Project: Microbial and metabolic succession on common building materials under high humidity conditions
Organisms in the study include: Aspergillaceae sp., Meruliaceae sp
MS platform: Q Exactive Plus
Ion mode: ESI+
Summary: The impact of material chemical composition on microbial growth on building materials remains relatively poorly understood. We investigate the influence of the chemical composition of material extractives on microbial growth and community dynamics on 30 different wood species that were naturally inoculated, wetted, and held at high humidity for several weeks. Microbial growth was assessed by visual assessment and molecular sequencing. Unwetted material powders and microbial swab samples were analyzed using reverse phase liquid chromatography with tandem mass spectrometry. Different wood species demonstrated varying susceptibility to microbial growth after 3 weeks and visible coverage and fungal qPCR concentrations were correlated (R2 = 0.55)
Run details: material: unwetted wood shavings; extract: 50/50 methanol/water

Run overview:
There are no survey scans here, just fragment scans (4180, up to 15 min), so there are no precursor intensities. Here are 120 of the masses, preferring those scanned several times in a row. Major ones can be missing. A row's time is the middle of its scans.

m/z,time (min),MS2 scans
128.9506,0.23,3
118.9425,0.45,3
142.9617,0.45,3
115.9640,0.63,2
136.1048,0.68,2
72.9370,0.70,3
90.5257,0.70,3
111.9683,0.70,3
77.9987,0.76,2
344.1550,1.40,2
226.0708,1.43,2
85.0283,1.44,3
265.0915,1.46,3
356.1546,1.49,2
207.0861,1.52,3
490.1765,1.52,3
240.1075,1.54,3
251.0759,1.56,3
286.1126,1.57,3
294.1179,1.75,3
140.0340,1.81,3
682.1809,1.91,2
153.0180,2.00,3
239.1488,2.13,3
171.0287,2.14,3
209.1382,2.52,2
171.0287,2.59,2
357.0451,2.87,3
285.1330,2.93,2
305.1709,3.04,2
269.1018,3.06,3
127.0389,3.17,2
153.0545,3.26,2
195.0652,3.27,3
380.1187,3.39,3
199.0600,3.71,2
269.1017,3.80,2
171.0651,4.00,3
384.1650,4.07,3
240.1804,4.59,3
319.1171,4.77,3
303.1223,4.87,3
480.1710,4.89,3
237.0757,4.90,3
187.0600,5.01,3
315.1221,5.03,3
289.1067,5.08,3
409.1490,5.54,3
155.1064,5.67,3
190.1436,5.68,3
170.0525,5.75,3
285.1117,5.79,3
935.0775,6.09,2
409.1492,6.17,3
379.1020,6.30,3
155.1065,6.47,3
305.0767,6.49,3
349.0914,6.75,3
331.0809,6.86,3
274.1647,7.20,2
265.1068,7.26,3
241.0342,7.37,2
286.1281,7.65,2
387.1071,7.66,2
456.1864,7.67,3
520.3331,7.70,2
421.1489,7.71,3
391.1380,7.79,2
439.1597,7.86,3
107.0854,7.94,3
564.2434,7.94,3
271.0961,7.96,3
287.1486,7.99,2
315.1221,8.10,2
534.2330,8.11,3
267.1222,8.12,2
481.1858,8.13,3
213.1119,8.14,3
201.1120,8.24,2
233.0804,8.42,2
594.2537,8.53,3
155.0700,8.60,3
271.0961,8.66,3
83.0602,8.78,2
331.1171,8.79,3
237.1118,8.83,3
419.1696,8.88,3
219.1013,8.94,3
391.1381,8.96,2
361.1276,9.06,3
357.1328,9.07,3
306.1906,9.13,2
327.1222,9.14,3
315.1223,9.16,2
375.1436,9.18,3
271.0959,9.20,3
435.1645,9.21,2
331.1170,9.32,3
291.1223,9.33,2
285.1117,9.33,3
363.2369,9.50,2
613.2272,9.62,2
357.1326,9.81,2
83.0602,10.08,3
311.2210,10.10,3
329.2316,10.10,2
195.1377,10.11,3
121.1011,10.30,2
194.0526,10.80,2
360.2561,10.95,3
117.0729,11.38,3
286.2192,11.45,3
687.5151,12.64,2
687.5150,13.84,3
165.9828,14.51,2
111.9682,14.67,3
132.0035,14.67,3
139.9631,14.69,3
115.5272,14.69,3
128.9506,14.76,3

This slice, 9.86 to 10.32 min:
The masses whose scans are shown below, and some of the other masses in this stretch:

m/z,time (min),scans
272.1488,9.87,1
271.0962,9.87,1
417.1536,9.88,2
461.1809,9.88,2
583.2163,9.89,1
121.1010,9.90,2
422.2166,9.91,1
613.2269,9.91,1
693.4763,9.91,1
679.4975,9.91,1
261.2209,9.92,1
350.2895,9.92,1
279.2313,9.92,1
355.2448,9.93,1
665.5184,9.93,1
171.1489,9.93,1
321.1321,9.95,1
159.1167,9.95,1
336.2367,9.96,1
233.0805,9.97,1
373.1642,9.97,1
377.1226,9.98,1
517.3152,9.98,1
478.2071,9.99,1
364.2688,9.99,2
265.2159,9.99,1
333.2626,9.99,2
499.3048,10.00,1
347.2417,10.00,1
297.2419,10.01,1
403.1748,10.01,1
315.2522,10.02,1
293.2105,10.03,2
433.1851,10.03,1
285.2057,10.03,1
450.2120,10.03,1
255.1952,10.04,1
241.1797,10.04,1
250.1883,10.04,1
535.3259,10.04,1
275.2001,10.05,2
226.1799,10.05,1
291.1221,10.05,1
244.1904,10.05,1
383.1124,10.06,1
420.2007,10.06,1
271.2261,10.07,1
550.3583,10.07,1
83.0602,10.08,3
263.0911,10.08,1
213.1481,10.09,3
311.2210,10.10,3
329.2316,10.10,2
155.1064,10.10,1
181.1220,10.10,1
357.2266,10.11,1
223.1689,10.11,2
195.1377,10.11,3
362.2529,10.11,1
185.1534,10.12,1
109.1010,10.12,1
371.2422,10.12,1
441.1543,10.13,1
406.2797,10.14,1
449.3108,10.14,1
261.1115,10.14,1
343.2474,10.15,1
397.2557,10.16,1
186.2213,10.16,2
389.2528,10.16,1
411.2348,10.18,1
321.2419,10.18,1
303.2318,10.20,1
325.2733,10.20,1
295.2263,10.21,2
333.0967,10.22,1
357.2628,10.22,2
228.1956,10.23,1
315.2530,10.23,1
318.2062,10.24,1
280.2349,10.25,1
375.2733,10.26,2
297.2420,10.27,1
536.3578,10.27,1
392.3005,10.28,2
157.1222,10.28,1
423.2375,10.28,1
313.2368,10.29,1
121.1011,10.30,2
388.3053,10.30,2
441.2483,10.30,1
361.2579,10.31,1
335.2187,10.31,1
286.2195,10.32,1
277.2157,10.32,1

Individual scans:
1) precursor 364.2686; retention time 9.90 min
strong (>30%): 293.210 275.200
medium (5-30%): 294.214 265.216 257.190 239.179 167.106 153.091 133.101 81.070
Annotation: Likely formula C18H34O6 ([M+NH4]+, ion C18H38NO6+). Estimated probability 0.99. Likely class: Fatty Acyls.
Annotated peaks: 81.070 C6H9+ | 133.101 C10H13+ | 153.091 C9H13O2+ | 167.106 C10H15O2+ | 265.216 C17H29O2+ | 275.200 C18H27O2+ | 293.210 C18H29O3+

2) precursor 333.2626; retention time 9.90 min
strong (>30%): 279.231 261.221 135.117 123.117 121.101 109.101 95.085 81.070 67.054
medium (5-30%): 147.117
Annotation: Likely formula C18H36O5 ([M+H]+, ion C18H37O5+). Estimated probability 0.98. Likely class: Fatty Acyls.
Annotated peaks: 67.054 C5H7+ | 81.070 C6H9+ | 95.085 C7H11+ | 109.101 C8H13+ | 121.101 C9H13+ | 123.117 C9H15+ | 135.117 C10H15+ | 147.117 C11H15+ | 261.221 C18H29O+ | 279.231 C18H31O2+

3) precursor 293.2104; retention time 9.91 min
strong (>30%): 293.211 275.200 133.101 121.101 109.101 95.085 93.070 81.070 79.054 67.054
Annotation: Composition C18H29O3+; not identified further. Estimated probability 1.00. Likely class: Fatty Acyls.
Annotated peaks: 67.054 C5H7+ | 79.054 C6H7+ | 81.070 C6H9+ | 93.070 C7H9+ | 95.085 C7H11+ | 109.101 C8H13+ | 121.101 C9H13+ | 133.101 C10H13+ | 275.200 C18H27O2+ | 293.211 C18H29O3+ precursor

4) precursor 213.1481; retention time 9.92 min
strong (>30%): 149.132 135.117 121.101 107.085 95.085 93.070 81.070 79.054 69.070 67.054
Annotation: Composition C12H21O3+; not identified further. Estimated probability 1.00.
Annotated peaks: 67.054 C5H7+ | 69.070 C5H9+ | 79.054 C6H7+ | 81.070 C6H9+ | 93.070 C7H9+ | 95.085 C7H11+ | 107.085 C8H11+ | 121.101 C9H13+ | 135.117 C10H15+ | 149.132 C11H17+

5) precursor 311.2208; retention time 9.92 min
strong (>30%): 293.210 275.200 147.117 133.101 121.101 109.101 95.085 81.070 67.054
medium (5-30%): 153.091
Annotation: Composition C18H31O4+; not identified further. Estimated probability 1.00. Likely class: Fatty Acyls.
Annotated peaks: 67.054 C5H7+ | 81.070 C6H9+ | 95.085 C7H11+ | 109.101 C8H13+ | 121.101 C9H13+ | 133.101 C10H13+ | 147.117 C11H15+ | 153.091 C9H13O2+ | 275.200 C18H27O2+ | 293.210 C18H29O3+

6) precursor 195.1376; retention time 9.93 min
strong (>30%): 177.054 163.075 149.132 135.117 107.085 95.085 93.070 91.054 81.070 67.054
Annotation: Composition C12H19O2+; not identified further. Estimated probability 1.00.
Annotated peaks: 67.054 C5H7+ | 81.070 C6H9+ | 91.054 C7H7+ | 93.070 C7H9+ | 95.085 C7H11+ | 107.085 C8H11+ | 135.117 C10H15+ | 149.132 C11H17+

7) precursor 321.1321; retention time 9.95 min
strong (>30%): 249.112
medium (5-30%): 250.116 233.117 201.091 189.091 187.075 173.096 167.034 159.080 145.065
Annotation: Probably not a sample metabolite as such: calcium adduct ion, CaC11H25N2O6+. Estimated probability 0.53.

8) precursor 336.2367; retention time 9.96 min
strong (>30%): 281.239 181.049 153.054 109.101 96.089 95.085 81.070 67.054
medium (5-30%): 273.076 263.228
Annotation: Best ion formula, uncertain: C16H34NO6+. This spectrum alone may not be enough to confirm it. Estimated probability 0.67.
Annotated peaks: 67.054 C5H7+ | 81.070 C6H9+ | 95.085 C7H11+ | 109.101 C8H13+ | 153.054 C8H9O3+

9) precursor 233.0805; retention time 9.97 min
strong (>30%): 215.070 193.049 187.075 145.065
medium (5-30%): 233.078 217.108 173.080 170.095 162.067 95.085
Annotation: Likely formula C13H12O4 ([M+H]+, ion C13H13O4+). Estimated probability 0.84.
Annotated peaks: 145.065 C10H9O+ | 162.067 C10H10O2+• | 187.075 C12H11O2+ | 193.049 C10H9O4+ | 215.070 C13H11O3+ | 233.078 C13H13O4+ precursor

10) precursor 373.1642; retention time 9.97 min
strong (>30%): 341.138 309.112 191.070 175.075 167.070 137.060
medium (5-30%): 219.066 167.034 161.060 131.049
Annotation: Composition C21H25O6+; not identified further. Estimated probability 0.93.
Annotated peaks: 131.049 C9H7O+ | 137.060 C8H9O2+ | 161.060 C10H9O2+ | 167.034 C8H7O4+ | 167.070 C9H11O3+ | 175.075 C11H11O2+ | 191.070 C11H11O3+ | 219.066 C12H11O4+ | 309.112 C19H17O4+ | 341.138 C20H21O5+

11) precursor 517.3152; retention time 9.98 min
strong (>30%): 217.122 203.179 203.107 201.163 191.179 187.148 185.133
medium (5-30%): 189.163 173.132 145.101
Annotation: Likely formula C30H44O7 ([M+H]+, ion C30H45O7+). Estimated probability 0.95.
Annotated peaks: 145.101 C11H13+ | 173.132 C13H17+ | 185.133 C14H17+ | 187.148 C14H19+ | 189.163 C14H21+ | 191.179 C14H23+ | 201.163 C15H21+ | 203.107 C13H15O2+ | 203.179 C15H23+ | 217.122 C14H17O2+

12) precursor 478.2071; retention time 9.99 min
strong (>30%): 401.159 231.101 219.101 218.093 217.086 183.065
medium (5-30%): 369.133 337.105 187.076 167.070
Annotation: Likely formula C24H28O9 ([M+NH4]+, ion C24H32NO9+). Estimated probability 1.00.
Annotated peaks: 167.070 C9H11O3+ | 183.065 C9H11O4+ | 187.076 C12H11O2+ | 217.086 C13H13O3+ | 218.093 C13H14O3+• | 219.101 C13H15O3+ | 231.101 C14H15O3+ | 369.133 C21H21O6+ | 401.159 C22H25O7+

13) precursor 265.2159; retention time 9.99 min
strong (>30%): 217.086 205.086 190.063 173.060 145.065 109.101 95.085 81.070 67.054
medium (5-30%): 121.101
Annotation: Composition C17H29O2+; not identified further. Estimated probability 0.99.
Annotated peaks: 67.054 C5H7+ | 81.070 C6H9+ | 95.085 C7H11+ | 109.101 C8H13+ | 121.101 C9H13+

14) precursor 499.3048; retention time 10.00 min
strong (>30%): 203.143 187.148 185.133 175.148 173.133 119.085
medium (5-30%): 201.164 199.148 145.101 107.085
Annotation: Composition C30H43O6+; not identified further. Estimated probability 1.00.
Annotated peaks: 107.085 C8H11+ | 119.085 C9H11+ | 145.101 C11H13+ | 173.133 C13H17+ | 175.148 C13H19+ | 185.133 C14H17+ | 187.148 C14H19+ | 199.148 C15H19+ | 201.164 C15H21+ | 203.143 C14H19O+

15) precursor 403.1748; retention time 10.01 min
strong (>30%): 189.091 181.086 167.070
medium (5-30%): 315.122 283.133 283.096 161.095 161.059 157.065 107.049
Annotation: Likely formula C22H26O7 ([M+H]+, ion C22H27O7+). Estimated probability 0.94.
Annotated peaks: 107.049 C7H7O+ | 157.065 C11H9O+ | 161.059 C10H9O2+ | 161.095 C11H13O+ | 167.070 C9H11O3+ | 181.086 C10H13O3+ | 189.091 C12H13O2+ | 283.096 C17H15O4+ | 283.133 C18H19O3+ | 315.122 C18H19O5+

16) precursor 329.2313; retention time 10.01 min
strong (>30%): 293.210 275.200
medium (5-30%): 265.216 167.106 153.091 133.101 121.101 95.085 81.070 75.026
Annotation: Composition C18H33O5+; not identified further. Estimated probability 1.00.
Annotated peaks: 81.070 C6H9+ | 95.085 C7H11+ | 121.101 C9H13+ | 133.101 C10H13+ | 153.091 C9H13O2+ | 167.106 C10H15O2+ | 265.216 C17H29O2+ | 275.200 C18H27O2+ | 293.210 C18H29O3+

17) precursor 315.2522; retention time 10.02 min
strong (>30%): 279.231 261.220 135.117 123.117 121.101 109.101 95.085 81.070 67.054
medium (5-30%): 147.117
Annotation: Elutes with scan 2, and together they fit one molecule, C18H36O5, as [M+H]+ there and [M+H-H2O]+ here. That would make the ion C18H35O4+.
Ranked candidates for C18H34O4 [M+H]+: 18-hydroxy-(9,10)-epoxy-octadecanoate, O=C(O)CCCCCCCC1OC1CCCCCCCCO (0.10) | none of these (0.90)
Annotated peaks: 67.054 C5H7+ | 81.070 C6H9+ | 95.085 C7H11+ | 109.101 C8H13+ | 121.101 C9H13+ | 123.117 C9H15+ | 135.117 C10H15+ | 147.117 C11H15+ | 261.220 C18H29O+ | 279.231 C18H31O2+

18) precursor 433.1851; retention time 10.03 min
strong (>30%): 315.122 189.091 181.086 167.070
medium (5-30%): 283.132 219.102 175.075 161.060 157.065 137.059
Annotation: Composition C23H29O8+; not identified further. Estimated probability 0.90.
Annotated peaks: 137.059 C8H9O2+ | 157.065 C11H9O+ | 161.060 C10H9O2+ | 167.070 C9H11O3+ | 175.075 C11H11O2+ | 181.086 C10H13O3+ | 189.091 C12H13O2+ | 219.102 C13H15O3+ | 283.132 C18H19O3+ | 315.122 C18H19O5+

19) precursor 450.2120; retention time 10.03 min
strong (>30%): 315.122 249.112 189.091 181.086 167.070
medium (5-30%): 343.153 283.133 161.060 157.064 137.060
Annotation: Likely formula C23H28O8 ([M+NH4]+, ion C23H32NO8+). Estimated probability 0.81.
Annotated peaks: 137.060 C8H9O2+ | 157.064 C11H9O+ | 161.060 C10H9O2+ | 167.070 C9H11O3+ | 181.086 C10H13O3+ | 189.091 C12H13O2+ | 249.112 C14H17O4+ | 283.133 C18H19O3+ | 315.122 C18H19O5+ | 343.153 C20H23O5+

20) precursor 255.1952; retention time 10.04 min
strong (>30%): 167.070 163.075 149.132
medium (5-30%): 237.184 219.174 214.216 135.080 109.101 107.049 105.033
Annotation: Likely formula C15H26O3 ([M+H]+, ion C15H27O3+). Estimated probability 0.84.
Annotated peaks: 105.033 C7H5O+ | 107.049 C7H7O+ | 109.101 C8H13+ | 135.080 C9H11O+ | 149.132 C11H17+ | 219.174 C15H23O+ | 237.184 C15H25O2+

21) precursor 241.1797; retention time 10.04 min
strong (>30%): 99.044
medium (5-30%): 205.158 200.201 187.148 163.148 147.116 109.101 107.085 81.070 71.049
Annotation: Composition C14H25O3+; not identified further. Estimated probability 1.00.
Annotated peaks: 71.049 C4H7O+ | 81.070 C6H9+ | 99.044 C5H7O2+ | 107.085 C8H11+ | 109.101 C8H13+ | 147.116 C11H15+ | 163.148 C12H19+ | 187.148 C14H19+ | 205.158 C14H21O+

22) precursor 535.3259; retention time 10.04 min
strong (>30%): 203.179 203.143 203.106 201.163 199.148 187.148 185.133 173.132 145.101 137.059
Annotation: Likely formula C30H46O8 ([M+H]+, ion C30H47O8+). Estimated probability 0.98.
Annotated peaks: 137.059 C8H9O2+ | 145.101 C11H13+ | 173.132 C13H17+ | 185.133 C14H17+ | 187.148 C14H19+ | 199.148 C15H19+ | 201.163 C15H21+ | 203.106 C13H15O2+ | 203.143 C14H19O+ | 203.179 C15H23+

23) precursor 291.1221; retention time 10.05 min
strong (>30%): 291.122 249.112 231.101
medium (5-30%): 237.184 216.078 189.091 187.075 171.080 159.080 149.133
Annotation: Composition C16H19O5+; not identified further. Estimated probability 0.99.
Ranked candidates for C16H18O5 [M+H]+: C=C(COC(C)=O)C1Cc2cc(C(C)=O)c(OC)cc2O1 (0.07) | COc1c(OC)c(OC(C)=O)c2cc(C)c(C)cc2c1O (0.04) | C=C(COC(C)=O)C1Cc2cc(OC)c(C(C)=O)cc2O1 (0.03) | none of these (0.86)
Annotated peaks: 159.080 C11H11O+ | 171.080 C12H11O+ | 187.075 C12H11O2+ | 189.091 C12H13O2+ | 216.078 C13H12O3+• | 231.101 C14H15O3+ | 249.112 C14H17O4+ | 291.122 C16H19O5+ precursor

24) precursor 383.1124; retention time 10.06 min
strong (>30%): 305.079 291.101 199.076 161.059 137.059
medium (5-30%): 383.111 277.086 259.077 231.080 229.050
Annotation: Reads as metal adduct ion. Estimated probability 0.67.

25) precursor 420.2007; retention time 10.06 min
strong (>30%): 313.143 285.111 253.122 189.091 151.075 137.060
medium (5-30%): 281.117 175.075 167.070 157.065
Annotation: Comes out with scan 15, and together they fit one molecule, C22H26O7, as [M+H]+ there and [M+NH4]+ here. That would make the ion C22H30NO7+.
Ranked candidates for C22H26O7 [M+NH4]+: COc1cc(C2Oc3c(OC)cc(CCCOC(C)=O)cc3C2CO)ccc1O (0.10) | none of these (0.90)
Annotated peaks: 137.060 C8H9O2+ | 151.075 C9H11O2+ | 157.065 C11H9O+ | 167.070 C9H11O3+ | 175.075 C11H11O2+ | 189.091 C12H13O2+ | 253.122 C17H17O2+ | 285.111 C17H17O4+ | 313.143 C19H21O4+

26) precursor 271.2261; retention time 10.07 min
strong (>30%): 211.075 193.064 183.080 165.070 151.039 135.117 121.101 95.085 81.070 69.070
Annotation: Best ion formula, uncertain: C16H31O3+. This spectrum alone may not be enough to confirm it.

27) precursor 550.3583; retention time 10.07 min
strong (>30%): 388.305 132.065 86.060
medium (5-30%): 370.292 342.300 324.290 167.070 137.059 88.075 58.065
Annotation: Likely formula C27H51NO10 ([M+H]+, ion C27H52NO10+). Estimated probability 0.88.
Annotated peaks: 58.065 C3H8N+ | 86.060 C4H8NO+ | 88.075 C4H10NO+ | 132.065 C5H10NO3+ | 137.059 C8H9O2+ | 167.070 C9H11O3+ | 324.290 C20H38NO2+ | 342.300 C20H40NO3+ | 388.305 C21H42NO5+

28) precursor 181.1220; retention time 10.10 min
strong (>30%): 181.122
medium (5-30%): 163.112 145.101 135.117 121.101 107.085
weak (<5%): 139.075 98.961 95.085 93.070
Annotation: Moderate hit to Dihydroactinidiolide, CC1(C)CCCC2(C)OC(=O)C=C12; C11H16O2 as [M+H]+. The formula is firmer than the structure. Class: Benzofurans.
Annotated peaks: 93.070 C7H9+ | 95.085 C7H11+ | 107.085 C8H11+ | 121.101 C9H13+ | 135.117 C10H15+ | 139.075 C8H11O2+ | 145.101 C11H13+ | 163.112 C11H15O+ | 181.122 C11H17O2+ precursor

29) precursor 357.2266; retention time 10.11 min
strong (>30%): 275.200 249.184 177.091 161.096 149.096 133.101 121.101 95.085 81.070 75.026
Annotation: Best ion formula, uncertain: C19H33O6+. Estimated probability 0.58.
Annotated peaks: 81.070 C6H9+ | 95.085 C7H11+ | 121.101 C9H13+ | 133.101 C10H13+ | 149.096 C10H13O+ | 161.096 C11H13O+ | 177.091 C11H13O2+ | 249.184 C16H25O2+ | 275.200 C18H27O2+

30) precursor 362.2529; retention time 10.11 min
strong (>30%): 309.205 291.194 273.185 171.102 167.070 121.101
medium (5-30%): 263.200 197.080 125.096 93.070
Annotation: Likely formula C18H32O6 ([M+NH4]+, ion C18H36NO6+). Estimated probability 0.94.
Ranked candidates for C18H32O6 [M+NH4]+: delta14-10-PhytoF, CCC(O)C=CC1OC(C(O)CCCCCCCC(=O)O)CC1O (0.14) | delta14-9-PhytoF, CCC(O)C=CC(O)C1CC(O)C(CCCCCCCC(=O)O)O1 (0.07) | FA 18:2+4O, CCC(O)C1CC(O)C(C=CC(O)CCCCCCCC(=O)O)O1 (0.04) | 9-hydroxy-10-oxooctadecanedioic acid, O=C(O)CCCCCCCC(=O)C(O)CCCCCCCC(=O)O (0.03) | none of these (0.72)
Annotated peaks: 93.070 C7H9+ | 121.101 C9H13+ | 125.096 C8H13O+ | 167.070 C9H11O3+ | 171.102 C9H15O3+ | 197.080 C10H13O4+ | 263.200 C17H27O2+ | 273.185 C18H25O2+ | 291.194 C18H27O3+ | 309.205 C18H29O4+

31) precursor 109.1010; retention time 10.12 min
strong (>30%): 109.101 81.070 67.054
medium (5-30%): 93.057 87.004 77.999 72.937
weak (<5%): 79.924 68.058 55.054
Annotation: Composition C8H13+; not identified further. Estimated probability 1.00.
Annotated peaks: 55.054 C4H7+ | 67.054 C5H7+ | 81.070 C6H9+ | 109.101 C8H13+ precursor

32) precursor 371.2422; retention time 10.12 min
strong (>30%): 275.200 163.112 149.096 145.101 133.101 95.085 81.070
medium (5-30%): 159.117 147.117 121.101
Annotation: Likely formula C20H34O6 ([M+H]+, ion C20H35O6+). Estimated probability 0.83.
Annotated peaks: 81.070 C6H9+ | 95.085 C7H11+ | 121.101 C9H13+ | 133.101 C10H13+ | 145.101 C11H13+ | 147.117 C11H15+ | 149.096 C10H13O+ | 159.117 C12H15+ | 163.112 C11H15O+ | 275.200 C18H27O2+

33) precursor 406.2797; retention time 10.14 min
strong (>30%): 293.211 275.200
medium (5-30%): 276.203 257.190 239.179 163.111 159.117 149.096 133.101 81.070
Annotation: Best ion formula, uncertain: C20H40NO7+. This ion alone may not settle the call. Estimated probability 0.81.
Annotated peaks: 81.070 C6H9+ | 133.101 C10H13+ | 149.096 C10H13O+ | 159.117 C12H15+ | 163.111 C11H15O+ | 257.190 C18H25O+ | 275.200 C18H27O2+ | 293.211 C18H29O3+

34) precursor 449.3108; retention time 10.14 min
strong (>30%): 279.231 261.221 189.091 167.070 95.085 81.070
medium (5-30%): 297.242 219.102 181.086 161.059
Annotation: Low-mass fragments fit 95.085 C7H11+, 81.070 C6H9+. Formula candidates: C24H41N4O4+ 0.10.

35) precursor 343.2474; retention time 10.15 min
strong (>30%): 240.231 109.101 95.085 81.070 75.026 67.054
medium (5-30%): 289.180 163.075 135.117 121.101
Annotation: Likely formula C19H34O5 ([M+H]+, ion C19H35O5+). Estimated probability 0.80.
Annotated peaks: 67.054 C5H7+ | 81.070 C6H9+ | 95.085 C7H11+ | 109.101 C8H13+ | 121.101 C9H13+ | 135.117 C10H15+ | 163.075 C10H11O2+

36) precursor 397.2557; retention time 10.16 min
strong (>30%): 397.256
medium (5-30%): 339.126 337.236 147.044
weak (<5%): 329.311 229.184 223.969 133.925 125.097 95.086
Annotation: Best ion formula, uncertain: C20H38NaO6+. Estimated probability 0.73.
Annotated peaks: 95.086 C7H11+ | 147.044 C9H7O2+ | 337.236 C18H34NaO4+ | 397.256 C20H38NaO6+ precursor

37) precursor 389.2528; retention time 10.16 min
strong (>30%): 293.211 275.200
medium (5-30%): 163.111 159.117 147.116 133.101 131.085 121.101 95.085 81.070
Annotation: Best ion formula, uncertain: C20H37O7+. This ion alone may not settle the call. Estimated probability 0.83.
Annotated peaks: 81.070 C6H9+ | 95.085 C7H11+ | 121.101 C9H13+ | 131.085 C10H11+ | 133.101 C10H13+ | 147.116 C11H15+ | 159.117 C12H15+ | 163.111 C11H15O+ | 275.200 C18H27O2+ | 293.211 C18H29O3+

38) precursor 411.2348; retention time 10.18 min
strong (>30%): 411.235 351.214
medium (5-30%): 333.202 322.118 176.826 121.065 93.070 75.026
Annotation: Best ion formula, uncertain: C20H36NaO7+. Estimated probability 0.85.
Ranked candidates for C20H36O7 [M+Na]+: CCOCC(C)(COC(C)=O)CC(C)(COC(C)=O)CC(C)COC(C)=O (0.17) | CCC(CC(C)C(O)C=CC=CCC(C)O)C(O)C(OC)C(O)CC(=O)O (in silico) (0.05) | none of these (0.78)
Annotated peaks: 93.070 C7H9+ | 121.065 C8H9O+ | 333.202 C18H30NaO4+ | 351.214 C18H32NaO5+ | 411.235 C20H36NaO7+ precursor

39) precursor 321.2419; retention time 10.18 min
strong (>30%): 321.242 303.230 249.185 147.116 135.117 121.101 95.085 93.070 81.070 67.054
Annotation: Composition C20H33O3+; not identified further. Estimated probability 1.00.
Annotated peaks: 67.054 C5H7+ | 81.070 C6H9+ | 93.070 C7H9+ | 95.085 C7H11+ | 121.101 C9H13+ | 135.117 C10H15+ | 147.116 C11H15+ | 249.185 C16H25O2+ | 303.230 C20H31O2+ | 321.242 C20H33O3+ precursor

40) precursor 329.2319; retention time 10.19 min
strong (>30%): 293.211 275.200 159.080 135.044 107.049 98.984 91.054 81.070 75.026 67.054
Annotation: Likely formula C18H32O5 ([M+H]+, ion C18H33O5+). Estimated probability 0.83.
Annotated peaks: 67.054 C5H7+ | 81.070 C6H9+ | 91.054 C7H7+ | 107.049 C7H7O+ | 135.044 C8H7O2+ | 159.080 C11H11O+ | 275.200 C18H27O2+ | 293.211 C18H29O3+

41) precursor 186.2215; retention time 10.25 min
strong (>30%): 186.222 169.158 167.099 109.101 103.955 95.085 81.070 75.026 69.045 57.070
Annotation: Best ion formula, uncertain: C12H28N+. This scan alone may not settle the call. Some main peaks are unassigned, so the spectrum may be mixed.

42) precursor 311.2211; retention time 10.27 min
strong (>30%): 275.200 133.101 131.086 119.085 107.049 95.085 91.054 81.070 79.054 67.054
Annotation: Comes out with scan 40, and together they fit one molecule, C18H32O5, as [M+H]+ there and [M+H-H2O]+ here. That would make the ion C18H31O4+.
Annotated peaks: 67.054 C5H7+ | 79.054 C6H7+ | 81.070 C6H9+ | 91.054 C7H7+ | 95.085 C7H11+ | 107.049 C7H7O+ | 119.085 C9H11+ | 131.086 C10H11+ | 133.101 C10H13+ | 275.200 C18H27O2+

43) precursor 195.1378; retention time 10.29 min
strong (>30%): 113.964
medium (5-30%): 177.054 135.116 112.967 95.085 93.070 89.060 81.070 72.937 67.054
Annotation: Composition C12H19O2+; not identified further. Some main peaks are unassigned, so the spectrum may be mixed.

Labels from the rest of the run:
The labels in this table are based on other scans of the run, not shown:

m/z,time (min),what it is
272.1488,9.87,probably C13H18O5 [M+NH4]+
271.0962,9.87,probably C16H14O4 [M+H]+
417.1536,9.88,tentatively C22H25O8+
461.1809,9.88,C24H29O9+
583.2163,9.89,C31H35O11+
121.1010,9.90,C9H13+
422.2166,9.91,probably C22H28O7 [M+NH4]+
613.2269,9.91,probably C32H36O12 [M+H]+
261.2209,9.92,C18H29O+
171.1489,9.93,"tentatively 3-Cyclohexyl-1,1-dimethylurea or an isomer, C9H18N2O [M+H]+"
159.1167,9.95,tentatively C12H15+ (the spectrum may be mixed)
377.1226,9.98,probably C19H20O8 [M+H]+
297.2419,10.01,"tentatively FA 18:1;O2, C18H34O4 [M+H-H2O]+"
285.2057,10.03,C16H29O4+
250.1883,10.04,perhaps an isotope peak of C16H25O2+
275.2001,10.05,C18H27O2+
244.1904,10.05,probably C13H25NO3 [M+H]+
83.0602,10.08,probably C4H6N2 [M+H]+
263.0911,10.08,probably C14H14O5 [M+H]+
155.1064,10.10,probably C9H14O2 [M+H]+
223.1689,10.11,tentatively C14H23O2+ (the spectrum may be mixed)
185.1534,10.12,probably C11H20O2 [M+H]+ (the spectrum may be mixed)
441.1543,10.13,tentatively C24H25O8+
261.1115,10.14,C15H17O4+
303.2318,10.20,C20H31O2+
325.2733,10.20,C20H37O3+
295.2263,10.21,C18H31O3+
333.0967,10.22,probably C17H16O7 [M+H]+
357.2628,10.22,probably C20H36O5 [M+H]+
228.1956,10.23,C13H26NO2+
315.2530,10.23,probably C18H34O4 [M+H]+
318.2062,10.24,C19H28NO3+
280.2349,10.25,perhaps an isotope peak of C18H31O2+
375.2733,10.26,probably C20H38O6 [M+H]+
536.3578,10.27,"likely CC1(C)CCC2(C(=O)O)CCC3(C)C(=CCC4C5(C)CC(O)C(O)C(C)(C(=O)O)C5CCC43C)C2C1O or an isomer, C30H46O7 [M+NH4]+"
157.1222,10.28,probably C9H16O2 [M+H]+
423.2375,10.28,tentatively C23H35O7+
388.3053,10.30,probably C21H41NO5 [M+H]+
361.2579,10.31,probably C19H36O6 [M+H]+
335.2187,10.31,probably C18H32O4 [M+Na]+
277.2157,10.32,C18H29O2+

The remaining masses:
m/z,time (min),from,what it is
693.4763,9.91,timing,probably [2M+H]+ of the molecule that gives 364.2688 (C18H34O6)
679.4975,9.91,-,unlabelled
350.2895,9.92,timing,probably [M+NH4]+ of the molecule that gives 333.2626 (C18H36O5)
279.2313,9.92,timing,probably [M+H-2H2O]+ of the molecule that gives 297.2419 (tentatively FA 18:1;O2)
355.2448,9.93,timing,probably [M+Na]+ of the molecule that gives 333.2626 (C18H36O5)
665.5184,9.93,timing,probably [2M+H]+ of the molecule that gives 333.2626 (C18H36O5)
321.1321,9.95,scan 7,probably a calcium adduct ion
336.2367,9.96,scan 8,tentatively C16H34NO6+
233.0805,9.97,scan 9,probably C13H12O4 [M+H]+
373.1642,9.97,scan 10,C21H25O6+
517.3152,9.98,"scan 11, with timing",probably [M+H-H2O]+ of the molecule that gives 535.3259 (C30H46O8)
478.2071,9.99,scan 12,probably C24H28O9 [M+NH4]+
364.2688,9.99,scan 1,probably C18H34O6 [M+NH4]+
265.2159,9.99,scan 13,C17H29O2+
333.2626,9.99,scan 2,probably C18H36O5 [M+H]+
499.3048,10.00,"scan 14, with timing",probably [M+H-2H2O]+ of the molecule that gives 535.3259 (C30H46O8)
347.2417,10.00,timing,probably [M+H]+ of the molecule that gives 364.2688 (C18H34O6)
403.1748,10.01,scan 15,probably C22H26O7 [M+H]+
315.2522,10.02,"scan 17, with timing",probably [M+H]+ of the molecule that gives 297.2419 (tentatively FA 18:1;O2)
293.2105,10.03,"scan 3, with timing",probably [M+H-2H2O]+ of the molecule that gives 329.2316 (C18H32O5)
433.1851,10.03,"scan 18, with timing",probably [M+H]+ of the molecule that gives 450.2120 (C23H28O8)
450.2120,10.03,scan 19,probably C23H28O8 [M+NH4]+
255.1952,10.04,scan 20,probably C15H26O3 [M+H]+
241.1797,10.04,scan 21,C14H25O3+
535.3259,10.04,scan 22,probably C30H46O8 [M+H]+
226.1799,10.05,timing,probably [M+H-H2O]+ of the molecule that gives 244.1904 (C13H25NO3)
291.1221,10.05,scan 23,C16H19O5+
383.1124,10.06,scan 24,probably a metal adduct ion
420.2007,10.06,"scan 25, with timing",probably [M+NH4]+ of the molecule that gives 403.1748 (C22H26O7)
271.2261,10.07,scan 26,tentatively C16H31O3+
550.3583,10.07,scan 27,probably C27H51NO10 [M+H]+
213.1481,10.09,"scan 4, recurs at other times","C12H21O3+ (perhaps background, or a peak's tail)"
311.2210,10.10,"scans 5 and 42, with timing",probably [M+H-H2O]+ of the molecule that gives 329.2316 (C18H32O5)
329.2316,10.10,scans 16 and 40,probably C18H32O5 [M+H]+
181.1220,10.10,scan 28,"tentatively Dihydroactinidiolide or an isomer, C11H16O2 [M+H]+"
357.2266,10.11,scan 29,tentatively C19H33O6+
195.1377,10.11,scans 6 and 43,C12H19O2+
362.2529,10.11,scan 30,probably C18H32O6 [M+NH4]+
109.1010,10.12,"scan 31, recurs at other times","C8H13+ (perhaps background, or a peak's tail)"
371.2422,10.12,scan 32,probably C20H34O6 [M+H]+
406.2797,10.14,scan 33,tentatively C20H40NO7+
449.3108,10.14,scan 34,unlabelled
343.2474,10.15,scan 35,probably C19H34O5 [M+H]+
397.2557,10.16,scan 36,tentatively C20H38NaO6+
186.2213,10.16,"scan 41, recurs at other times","tentatively C12H28N+ (the spectrum may be mixed) (perhaps background, or a peak's tail)"
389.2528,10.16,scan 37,tentatively C20H37O7+
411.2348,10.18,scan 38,tentatively C20H36NaO7+
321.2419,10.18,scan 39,C20H33O3+
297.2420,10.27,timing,probably [M+H-H2O]+ of the molecule that gives 315.2530 (C18H34O4)
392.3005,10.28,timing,probably [M+NH4]+ of the molecule that gives 375.2733 (C20H38O6)
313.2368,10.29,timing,probably [2M+H]+ of the molecule that gives 157.1222 (C9H16O2)
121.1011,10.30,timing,probably [M+H-2H2O]+ of the molecule that gives 157.1222 (C9H16O2)
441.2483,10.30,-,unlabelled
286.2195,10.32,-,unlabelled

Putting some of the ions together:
- At 9.99 min, 3 masses probably come from one molecule, C18H34O6: 364.2688 [M+NH4]+, 347.2417 [M+H]+ and 693.4763 [2M+H]+.
- At 9.99 min, 4 masses probably come from one molecule, C18H36O5: 333.2626 [M+H]+, 355.2448 [M+Na]+, 350.2895 [M+NH4]+ and 665.5184 [2M+H]+.
- At 10.01 min, 3 masses probably come from one molecule, tentatively FA 18:1;O2 (C18H34O4): 297.2419 [M+H-H2O]+, 315.2522 [M+H]+ and 279.2313 [M+H-2H2O]+.
- At 10.01 min, 2 masses probably come from one molecule, C22H26O7: 403.1748 [M+H]+ and 420.2007 [M+NH4]+.
- At 10.03 min, 2 masses probably come from one molecule, C23H28O8: 450.2120 [M+NH4]+ and 433.1851 [M+H]+.
- At 10.04 min, 3 masses probably come from one molecule, C30H46O8: 535.3259 [M+H]+, 517.3152 [M+H-H2O]+ and 499.3048 [M+H-2H2O]+.
- At 10.05 min, 2 masses probably come from one molecule, C13H25NO3: 244.1904 [M+H]+ and 226.1799 [M+H-H2O]+.
- At 10.10 min, 3 masses probably come from one molecule, C18H32O5: 329.2316 [M+H]+, 311.2210 [M+H-H2O]+ and 293.2105 [M+H-2H2O]+.
- At 10.23 min, 2 masses probably come from one molecule, C18H34O4: 315.2530 [M+H]+ and 297.2420 [M+H-H2O]+.
- At 10.26 min, 2 masses probably come from one molecule, C20H38O6: 375.2733 [M+H]+ and 392.3005 [M+NH4]+.
- At 10.28 min, 3 masses probably come from one molecule, C9H16O2: 157.1222 [M+H]+, 121.1011 [M+H-2H2O]+ and 313.2368 [2M+H]+.